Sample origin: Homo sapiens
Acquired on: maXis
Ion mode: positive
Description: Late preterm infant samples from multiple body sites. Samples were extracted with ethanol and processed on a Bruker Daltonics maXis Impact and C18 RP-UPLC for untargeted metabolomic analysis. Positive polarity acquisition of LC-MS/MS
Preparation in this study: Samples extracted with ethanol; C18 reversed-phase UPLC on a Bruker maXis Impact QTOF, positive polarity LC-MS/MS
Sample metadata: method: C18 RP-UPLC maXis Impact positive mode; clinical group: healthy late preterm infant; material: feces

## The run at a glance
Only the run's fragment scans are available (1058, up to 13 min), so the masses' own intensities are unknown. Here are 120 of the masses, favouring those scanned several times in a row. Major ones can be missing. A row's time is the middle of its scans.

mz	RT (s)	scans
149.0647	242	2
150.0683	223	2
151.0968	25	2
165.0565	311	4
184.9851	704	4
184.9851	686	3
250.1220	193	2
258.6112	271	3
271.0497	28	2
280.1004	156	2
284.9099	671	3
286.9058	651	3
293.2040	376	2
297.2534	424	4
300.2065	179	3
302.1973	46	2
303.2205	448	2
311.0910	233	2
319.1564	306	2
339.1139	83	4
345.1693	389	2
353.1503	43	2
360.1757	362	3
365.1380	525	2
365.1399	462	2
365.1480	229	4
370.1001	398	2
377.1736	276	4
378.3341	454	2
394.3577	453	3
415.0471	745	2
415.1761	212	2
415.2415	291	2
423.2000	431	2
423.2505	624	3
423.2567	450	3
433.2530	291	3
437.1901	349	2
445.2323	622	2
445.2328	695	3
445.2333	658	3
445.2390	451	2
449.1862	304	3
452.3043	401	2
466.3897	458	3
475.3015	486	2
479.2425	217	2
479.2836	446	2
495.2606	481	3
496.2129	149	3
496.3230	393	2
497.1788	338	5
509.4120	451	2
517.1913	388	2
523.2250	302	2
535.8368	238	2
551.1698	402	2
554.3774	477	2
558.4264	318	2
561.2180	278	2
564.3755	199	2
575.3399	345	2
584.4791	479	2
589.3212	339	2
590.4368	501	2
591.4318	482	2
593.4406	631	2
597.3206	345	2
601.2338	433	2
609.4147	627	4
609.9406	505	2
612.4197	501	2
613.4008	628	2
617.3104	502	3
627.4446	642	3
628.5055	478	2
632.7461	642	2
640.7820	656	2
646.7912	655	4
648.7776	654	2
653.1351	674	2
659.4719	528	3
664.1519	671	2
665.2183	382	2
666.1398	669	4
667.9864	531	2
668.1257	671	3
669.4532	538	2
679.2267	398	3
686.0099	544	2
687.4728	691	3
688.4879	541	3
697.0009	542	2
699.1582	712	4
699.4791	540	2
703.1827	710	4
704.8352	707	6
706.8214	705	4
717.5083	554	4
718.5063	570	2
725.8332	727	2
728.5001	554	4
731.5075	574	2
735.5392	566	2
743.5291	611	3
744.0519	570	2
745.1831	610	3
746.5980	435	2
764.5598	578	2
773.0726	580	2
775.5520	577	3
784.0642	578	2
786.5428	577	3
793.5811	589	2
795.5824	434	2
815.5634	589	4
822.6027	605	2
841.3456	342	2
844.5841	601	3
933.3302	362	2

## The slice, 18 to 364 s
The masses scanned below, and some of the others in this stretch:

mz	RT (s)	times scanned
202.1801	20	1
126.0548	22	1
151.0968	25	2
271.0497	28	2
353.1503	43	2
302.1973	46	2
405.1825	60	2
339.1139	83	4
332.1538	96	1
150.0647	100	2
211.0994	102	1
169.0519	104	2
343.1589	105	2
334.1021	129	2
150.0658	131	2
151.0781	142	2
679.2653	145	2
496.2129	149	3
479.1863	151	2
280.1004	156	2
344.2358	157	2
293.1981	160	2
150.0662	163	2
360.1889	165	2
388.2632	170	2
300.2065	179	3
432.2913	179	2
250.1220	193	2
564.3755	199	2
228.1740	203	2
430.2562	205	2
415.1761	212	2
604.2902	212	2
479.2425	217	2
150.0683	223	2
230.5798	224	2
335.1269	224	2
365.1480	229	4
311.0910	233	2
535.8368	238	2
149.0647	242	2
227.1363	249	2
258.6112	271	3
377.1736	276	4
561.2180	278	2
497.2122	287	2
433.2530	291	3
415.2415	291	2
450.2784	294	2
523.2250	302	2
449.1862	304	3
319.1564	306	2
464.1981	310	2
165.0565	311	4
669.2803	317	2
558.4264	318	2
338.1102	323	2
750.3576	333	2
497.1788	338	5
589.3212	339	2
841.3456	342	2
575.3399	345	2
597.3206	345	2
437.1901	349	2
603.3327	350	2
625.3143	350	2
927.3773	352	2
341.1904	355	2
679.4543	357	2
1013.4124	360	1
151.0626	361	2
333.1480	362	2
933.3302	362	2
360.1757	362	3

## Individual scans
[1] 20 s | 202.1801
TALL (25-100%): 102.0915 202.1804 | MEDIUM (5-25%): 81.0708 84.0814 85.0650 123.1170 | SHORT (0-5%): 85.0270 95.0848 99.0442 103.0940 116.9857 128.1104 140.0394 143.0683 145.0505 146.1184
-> C11H23NO2, seen as [M+H]+. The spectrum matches 4-Hydroxy-1-(2-hydroxyethyl)-2,2,6,6-tetramethylpiperidine, CC1(C)CC(O)CC(C)(C)N1CCO (MSI level 2).
Assigned peaks:
- 81.0708 = C6H9+
- 84.0814 = C5H10N+ tetrahydropyridinium (piperidine type)
- 85.0650 = C5H9O+
- 95.0848 = C7H11+
- 102.0915 = C5H12NO+
- 123.1170 = C9H15+
- 146.1184 = C7H16NO2+ loss of C4H8
- 202.1804 = precursor

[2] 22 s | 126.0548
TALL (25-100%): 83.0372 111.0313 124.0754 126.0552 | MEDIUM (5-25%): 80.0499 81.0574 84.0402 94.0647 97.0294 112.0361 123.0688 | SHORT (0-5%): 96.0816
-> C6H8NO2+; most likely C6H7NO2 as [M+H]+. No structure assigned.
Assigned peaks:
- 80.0499 = C5H6N+ loss of CH2O2
- 97.0294 = C5H5O2+ loss of CH3N
- 126.0552 = precursor

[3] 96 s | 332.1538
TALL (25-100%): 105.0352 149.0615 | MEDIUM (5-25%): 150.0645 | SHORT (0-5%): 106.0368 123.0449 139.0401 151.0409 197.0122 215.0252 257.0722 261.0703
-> [M+NH4]+ of C18H18O5: Diethylene glycol dibenzoate, O=C(OCCOCCOC(=O)c1ccccc1)c1ccccc1. Class: Benzene and substituted derivatives.
Possible structures for C18H18O5 [M+NH4]+ (probability):
- Diethylene glycol dibenzoate, O=C(OCCOCCOC(=O)c1ccccc1)c1ccccc1 (0.97)
- none of these (0.03)
Assigned peaks:
- 105.0352 = C7H5O+ benzoyl
- 149.0615 = C9H9O2+ (*CCOC(=O)c1ccccc1)

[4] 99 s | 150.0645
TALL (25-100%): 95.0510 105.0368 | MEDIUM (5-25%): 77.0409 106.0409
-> Best ion formula, uncertain: C7H8N3O+. This scan alone may not settle the call. Some main peaks are unassigned, so the spectrum may be mixed.

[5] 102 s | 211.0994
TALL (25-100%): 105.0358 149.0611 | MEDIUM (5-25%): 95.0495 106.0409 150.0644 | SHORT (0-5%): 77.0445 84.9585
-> Best ion formula, uncertain: C11H15O4+. This scan alone may not settle the call. Some main peaks are unassigned, so the spectrum may be mixed.

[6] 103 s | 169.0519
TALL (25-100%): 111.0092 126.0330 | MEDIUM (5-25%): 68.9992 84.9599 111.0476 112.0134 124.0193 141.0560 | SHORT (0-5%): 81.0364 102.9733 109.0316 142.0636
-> Tentatively 2,6-Dimethoxyquinone, COC1=CC(=O)C=C(OC)C1=O (C8H8O4, [M+H]+). Class: Organooxygen compounds. This scan alone may not settle the call.
Possible structures for C8H8O4 [M+H]+ (probability):
- 2,6-Dimethoxyquinone, COC1=CC(=O)C=C(OC)C1=O (0.56)
- 2,5-Dimethoxy-1,4-benzoquinone, COC1=CC(=O)C(OC)=CC1=O (0.12)
- 4,5-dimethoxycyclohexa-3,5-diene-1,2-dione, COC1=CC(=O)C(=O)C=C1OC (0.05)
- 3,5-dimethoxycyclohexa-3,5-diene-1,2-dione, COC1=CC(=O)C(=O)C(OC)=C1 (0.03)
- none of these (0.24)
Assigned peaks:
- 111.0092 = C5H3O3+ loss of C3H6O
- 141.0560 = C7H9O3+ loss of CO

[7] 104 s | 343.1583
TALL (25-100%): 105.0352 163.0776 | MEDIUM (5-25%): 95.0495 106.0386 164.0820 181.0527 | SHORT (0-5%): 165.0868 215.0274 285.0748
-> Tentatively Di(propylene glycol) dibenzoate, CC(COCC(C)OC(=O)c1ccccc1)OC(=O)c1ccccc1 (C20H22O5, [M+H]+). Class: Benzene and substituted derivatives.
Possible structures for C20H22O5 [M+H]+ (probability):
- Di(propylene glycol) dibenzoate, CC(COCC(C)OC(=O)c1ccccc1)OC(=O)c1ccccc1 (0.60)
- 2-(2-benzoyloxypropoxy)propyl benzoate, CC(COC(=O)c1ccccc1)OCC(C)OC(=O)c1ccccc1 (0.11)
- 3-(3-benzoyloxypropoxy)propyl benzoate, O=C(OCCCOCCCOC(=O)c1ccccc1)c1ccccc1 (0.10)
- 2-(1-benzoyloxypropan-2-yloxy)propyl benzoate, CC(COC(=O)c1ccccc1)OC(C)COC(=O)c1ccccc1 (0.09)
- none of these (0.10)
Assigned peaks:
- 95.0495 = C6H7O+
- 105.0352 = C7H5O+
- 163.0776 = C10H11O2+

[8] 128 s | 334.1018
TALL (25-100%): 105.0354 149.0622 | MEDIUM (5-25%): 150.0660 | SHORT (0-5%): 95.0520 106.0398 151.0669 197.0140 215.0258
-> Tentative formulas, best first: C16H17FN3O2S+ 0.16; C20H17NO2P+ 0.11.

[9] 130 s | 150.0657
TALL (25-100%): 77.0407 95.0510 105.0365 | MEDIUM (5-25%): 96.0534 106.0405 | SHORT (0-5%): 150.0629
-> C7H8N3O+; most likely C7H7N3O as [M+H]+. No structure assigned. Some main peaks are unassigned, so the spectrum may be mixed.

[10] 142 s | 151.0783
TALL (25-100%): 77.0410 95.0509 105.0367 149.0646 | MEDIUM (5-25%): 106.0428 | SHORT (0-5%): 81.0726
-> Mass differences fit C2H6O to 105.0367. Fragments with one fitting formula: 95.0509 C6H7O+.

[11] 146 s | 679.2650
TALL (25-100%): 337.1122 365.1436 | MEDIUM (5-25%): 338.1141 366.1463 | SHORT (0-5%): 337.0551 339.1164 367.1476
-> Tentative formulas, best first: C33H43O15+ 0.20.

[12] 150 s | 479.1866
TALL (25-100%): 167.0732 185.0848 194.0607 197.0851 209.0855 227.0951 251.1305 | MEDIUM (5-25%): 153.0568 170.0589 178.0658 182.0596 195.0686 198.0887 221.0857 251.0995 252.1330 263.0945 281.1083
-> Tentative formulas, best first: C19H31N2O12+ 0.10.

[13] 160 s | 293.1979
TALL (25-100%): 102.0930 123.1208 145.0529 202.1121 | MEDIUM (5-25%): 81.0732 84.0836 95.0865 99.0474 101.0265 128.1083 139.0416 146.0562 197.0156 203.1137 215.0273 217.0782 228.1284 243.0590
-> Fragments with one fitting formula: 95.0865 C7H11+.

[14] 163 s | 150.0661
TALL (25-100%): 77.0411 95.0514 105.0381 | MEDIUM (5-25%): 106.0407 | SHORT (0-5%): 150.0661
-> C7H8N3O+; most likely C7H7N3O as [M+H]+. No structure assigned. Some main peaks are unassigned, so the spectrum may be mixed.

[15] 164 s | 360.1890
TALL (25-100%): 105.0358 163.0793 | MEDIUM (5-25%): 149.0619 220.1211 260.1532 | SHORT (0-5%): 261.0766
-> Best ion formula, uncertain: C19H26N3O4+. This scan alone may not settle the call. Some main peaks are unassigned, so the spectrum may be mixed.

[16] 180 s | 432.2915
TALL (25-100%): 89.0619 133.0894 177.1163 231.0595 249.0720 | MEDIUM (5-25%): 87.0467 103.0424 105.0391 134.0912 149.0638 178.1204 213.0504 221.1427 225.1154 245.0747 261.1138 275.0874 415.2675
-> Best ion formula, uncertain: C24H38N3O4+. This scan alone may not settle the call.
Assigned peaks:
- 261.1138 = C15H17O4+

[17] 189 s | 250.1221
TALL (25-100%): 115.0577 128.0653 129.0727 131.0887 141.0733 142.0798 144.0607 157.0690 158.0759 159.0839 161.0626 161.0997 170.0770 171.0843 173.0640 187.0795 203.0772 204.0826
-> Tentative formulas, best first: C9H20N3O3S+ 0.12.

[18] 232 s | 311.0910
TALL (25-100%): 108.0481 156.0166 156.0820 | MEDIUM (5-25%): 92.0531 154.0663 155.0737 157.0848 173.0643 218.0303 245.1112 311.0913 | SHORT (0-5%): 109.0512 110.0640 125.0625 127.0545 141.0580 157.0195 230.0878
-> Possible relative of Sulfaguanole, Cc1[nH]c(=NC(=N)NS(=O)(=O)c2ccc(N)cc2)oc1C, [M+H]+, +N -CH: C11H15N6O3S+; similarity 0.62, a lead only.

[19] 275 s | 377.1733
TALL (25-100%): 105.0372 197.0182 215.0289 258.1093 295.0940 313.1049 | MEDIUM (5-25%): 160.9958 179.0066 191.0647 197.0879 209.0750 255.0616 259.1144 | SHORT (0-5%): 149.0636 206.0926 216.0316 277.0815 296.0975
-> Best ion formula, uncertain: C19H30KO5+. This ion alone may not settle the call. Some main peaks are unassigned, so the spectrum may be mixed.

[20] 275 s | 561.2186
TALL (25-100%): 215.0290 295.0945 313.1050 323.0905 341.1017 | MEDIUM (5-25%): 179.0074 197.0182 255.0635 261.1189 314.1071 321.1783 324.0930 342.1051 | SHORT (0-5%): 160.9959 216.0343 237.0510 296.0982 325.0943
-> Tentative formulas, best first: C26H33N4O10+ 0.08.

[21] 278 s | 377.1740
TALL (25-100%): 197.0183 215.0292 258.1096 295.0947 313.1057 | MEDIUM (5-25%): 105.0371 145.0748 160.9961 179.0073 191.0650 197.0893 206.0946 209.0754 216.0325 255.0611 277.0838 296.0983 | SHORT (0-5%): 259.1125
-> Tentative formulas, best first: C16H29N2O6S+ 0.12.

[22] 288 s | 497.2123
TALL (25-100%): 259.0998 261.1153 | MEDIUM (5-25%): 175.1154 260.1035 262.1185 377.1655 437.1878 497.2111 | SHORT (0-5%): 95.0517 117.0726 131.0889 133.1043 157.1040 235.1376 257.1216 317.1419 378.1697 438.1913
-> Mass differences fit C2H4O2 to 437.1878. Tentative formulas, best first: C27H33N2O5S+ 0.09.

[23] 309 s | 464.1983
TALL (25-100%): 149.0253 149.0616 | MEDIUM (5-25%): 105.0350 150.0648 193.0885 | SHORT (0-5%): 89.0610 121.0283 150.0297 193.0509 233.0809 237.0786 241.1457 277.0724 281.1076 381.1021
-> C23H30NO9+; most likely C23H26O9 as [M+NH4]+. No structure assigned. Class: Benzene and substituted derivatives.
Possible structures for C23H26O9 [M+NH4]+ (probability):
- O=C(OCCOCCOC(=O)c1ccccc1C(=O)OCCOCCO)c1ccccc1 (in silico) (0.23)
- none of these (0.77)
Assigned peaks:
- 105.0350 = C7H5O+
- 149.0253 = C8H5O3+
- 149.0616 = C9H9O2+

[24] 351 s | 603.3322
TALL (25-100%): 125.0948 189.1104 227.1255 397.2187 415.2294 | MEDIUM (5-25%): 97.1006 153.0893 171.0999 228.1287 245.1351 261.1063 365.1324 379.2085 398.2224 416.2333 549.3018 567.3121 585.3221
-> Ion formula C30H51O12+; adduct and structure open. This ion alone may not settle the call.
Assigned peaks:
- 97.1006 = C7H13+
- 125.0948 = C8H13O+
- 171.0999 = C9H15O3+
- 189.1104 = C9H17O4+
- 245.1351 = C19H17+
- 379.2085 = C21H31O6+
- 397.2187 = C21H33O7+
- 415.2294 = C21H35O8+
- 549.3018 = C30H45O9+ loss of 3 H2O
- 567.3121 = C30H47O10+ loss of 2 H2O
- 585.3221 = C30H49O11+ loss of H2O

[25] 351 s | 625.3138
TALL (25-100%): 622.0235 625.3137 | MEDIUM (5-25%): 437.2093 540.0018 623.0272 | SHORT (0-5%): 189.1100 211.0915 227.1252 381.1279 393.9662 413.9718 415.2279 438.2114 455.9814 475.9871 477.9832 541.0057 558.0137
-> Best ion formula, uncertain: C30H50NaO12+. This scan alone may not settle the call. Some main peaks are unassigned, so the spectrum may be mixed.

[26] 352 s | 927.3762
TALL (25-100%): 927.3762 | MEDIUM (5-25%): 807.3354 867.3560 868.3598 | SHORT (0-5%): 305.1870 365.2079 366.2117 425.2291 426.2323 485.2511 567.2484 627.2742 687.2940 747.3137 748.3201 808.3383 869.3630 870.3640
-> Mass differences fit C2H4O2 to 867.3560, C6H12O6 to 747.3137.

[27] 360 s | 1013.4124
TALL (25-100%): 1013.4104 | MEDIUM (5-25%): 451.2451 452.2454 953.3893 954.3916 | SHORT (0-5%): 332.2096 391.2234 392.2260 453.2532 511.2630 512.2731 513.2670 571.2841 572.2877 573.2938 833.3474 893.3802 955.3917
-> Mass differences fit C2H4O2 to 953.3893, C6H12O6 to 833.3474.

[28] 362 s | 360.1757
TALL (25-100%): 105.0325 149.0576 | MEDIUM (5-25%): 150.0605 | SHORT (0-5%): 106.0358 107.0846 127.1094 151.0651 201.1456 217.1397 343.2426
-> Tentative formulas, best first: C19H26N3O2S+ 0.09.

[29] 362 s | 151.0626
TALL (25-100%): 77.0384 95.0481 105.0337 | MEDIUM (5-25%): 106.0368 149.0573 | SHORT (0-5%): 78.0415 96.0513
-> C6H7N4O+; most likely C6H6N4O as [M+H]+. No structure assigned. This scan alone may not settle the call.

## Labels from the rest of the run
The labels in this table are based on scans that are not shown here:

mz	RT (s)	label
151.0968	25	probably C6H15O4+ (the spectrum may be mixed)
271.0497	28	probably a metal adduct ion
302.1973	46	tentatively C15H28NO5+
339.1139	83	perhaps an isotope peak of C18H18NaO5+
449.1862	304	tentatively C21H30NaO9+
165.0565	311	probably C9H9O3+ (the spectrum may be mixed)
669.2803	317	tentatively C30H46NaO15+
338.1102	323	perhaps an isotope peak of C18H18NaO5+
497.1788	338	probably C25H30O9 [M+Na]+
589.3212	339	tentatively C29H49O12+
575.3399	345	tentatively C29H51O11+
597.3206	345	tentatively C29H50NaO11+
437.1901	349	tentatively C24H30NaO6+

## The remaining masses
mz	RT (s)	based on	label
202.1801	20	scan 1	putatively 4-Hydroxy-1-(2-hydroxyethyl)-2,2,6,6-tetramethylpiperidine, C11H23NO2 [M+H]+, usually a lab contaminant
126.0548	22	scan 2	probably C6H7NO2 [M+H]+
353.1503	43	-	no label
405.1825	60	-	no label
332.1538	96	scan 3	Diethylene glycol dibenzoate, C18H18O5 [M+NH4]+, usually a lab contaminant
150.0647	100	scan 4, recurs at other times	tentatively C7H8N3O+ (the spectrum may be mixed) (perhaps background, or a peak's tail)
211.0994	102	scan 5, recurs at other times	tentatively C11H15O4+ (the spectrum may be mixed) (perhaps background, or a peak's tail)
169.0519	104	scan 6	tentatively 2,6-Dimethoxyquinone, C8H8O4 [M+H]+
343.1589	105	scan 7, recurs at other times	tentatively Di(propylene glycol) dibenzoate, C20H22O5 [M+H]+, usually a lab contaminant (perhaps background, or a peak's tail)
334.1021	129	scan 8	no label
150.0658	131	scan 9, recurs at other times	probably C7H7N3O [M+H]+ (the spectrum may be mixed) (perhaps background, or a peak's tail)
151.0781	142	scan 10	no label
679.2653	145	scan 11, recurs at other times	no label (perhaps background, or a peak's tail)
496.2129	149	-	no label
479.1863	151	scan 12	no label
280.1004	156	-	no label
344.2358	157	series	probably a PEG-type polymer or detergent, in a series with steps of C2H4O
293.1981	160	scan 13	no label
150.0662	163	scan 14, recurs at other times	probably C7H7N3O [M+H]+ (the spectrum may be mixed) (perhaps background, or a peak's tail)
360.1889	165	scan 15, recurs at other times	tentatively C19H26N3O4+ (the spectrum may be mixed) (perhaps background, or a peak's tail)
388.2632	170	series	probably a PEG-type polymer or detergent, in a series with steps of C2H4O
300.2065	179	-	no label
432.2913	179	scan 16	tentatively C24H38N3O4+
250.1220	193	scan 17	no label
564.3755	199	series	probably a PEG-type polymer or detergent, in a series with steps of C2H4O
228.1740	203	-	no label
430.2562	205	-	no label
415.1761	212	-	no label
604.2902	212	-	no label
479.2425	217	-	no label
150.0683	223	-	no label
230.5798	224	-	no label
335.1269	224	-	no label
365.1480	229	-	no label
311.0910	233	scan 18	no label
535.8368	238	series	probably a PEG-type polymer or detergent, in a series with steps of C2H4O
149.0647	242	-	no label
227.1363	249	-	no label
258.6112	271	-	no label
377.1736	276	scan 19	tentatively C19H30KO5+ (the spectrum may be mixed)
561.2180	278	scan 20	no label
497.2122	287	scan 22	no label
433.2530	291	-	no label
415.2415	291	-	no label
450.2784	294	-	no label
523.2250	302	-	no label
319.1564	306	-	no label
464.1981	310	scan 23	probably C23H26O9 [M+NH4]+
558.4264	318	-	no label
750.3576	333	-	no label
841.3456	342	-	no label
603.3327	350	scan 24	probably C30H51O12+
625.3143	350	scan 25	tentatively C30H50NaO12+ (the spectrum may be mixed)
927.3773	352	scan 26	no label
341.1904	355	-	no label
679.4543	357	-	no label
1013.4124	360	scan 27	no label
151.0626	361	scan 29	probably C6H6N4O [M+H]+
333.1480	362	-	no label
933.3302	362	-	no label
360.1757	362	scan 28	no label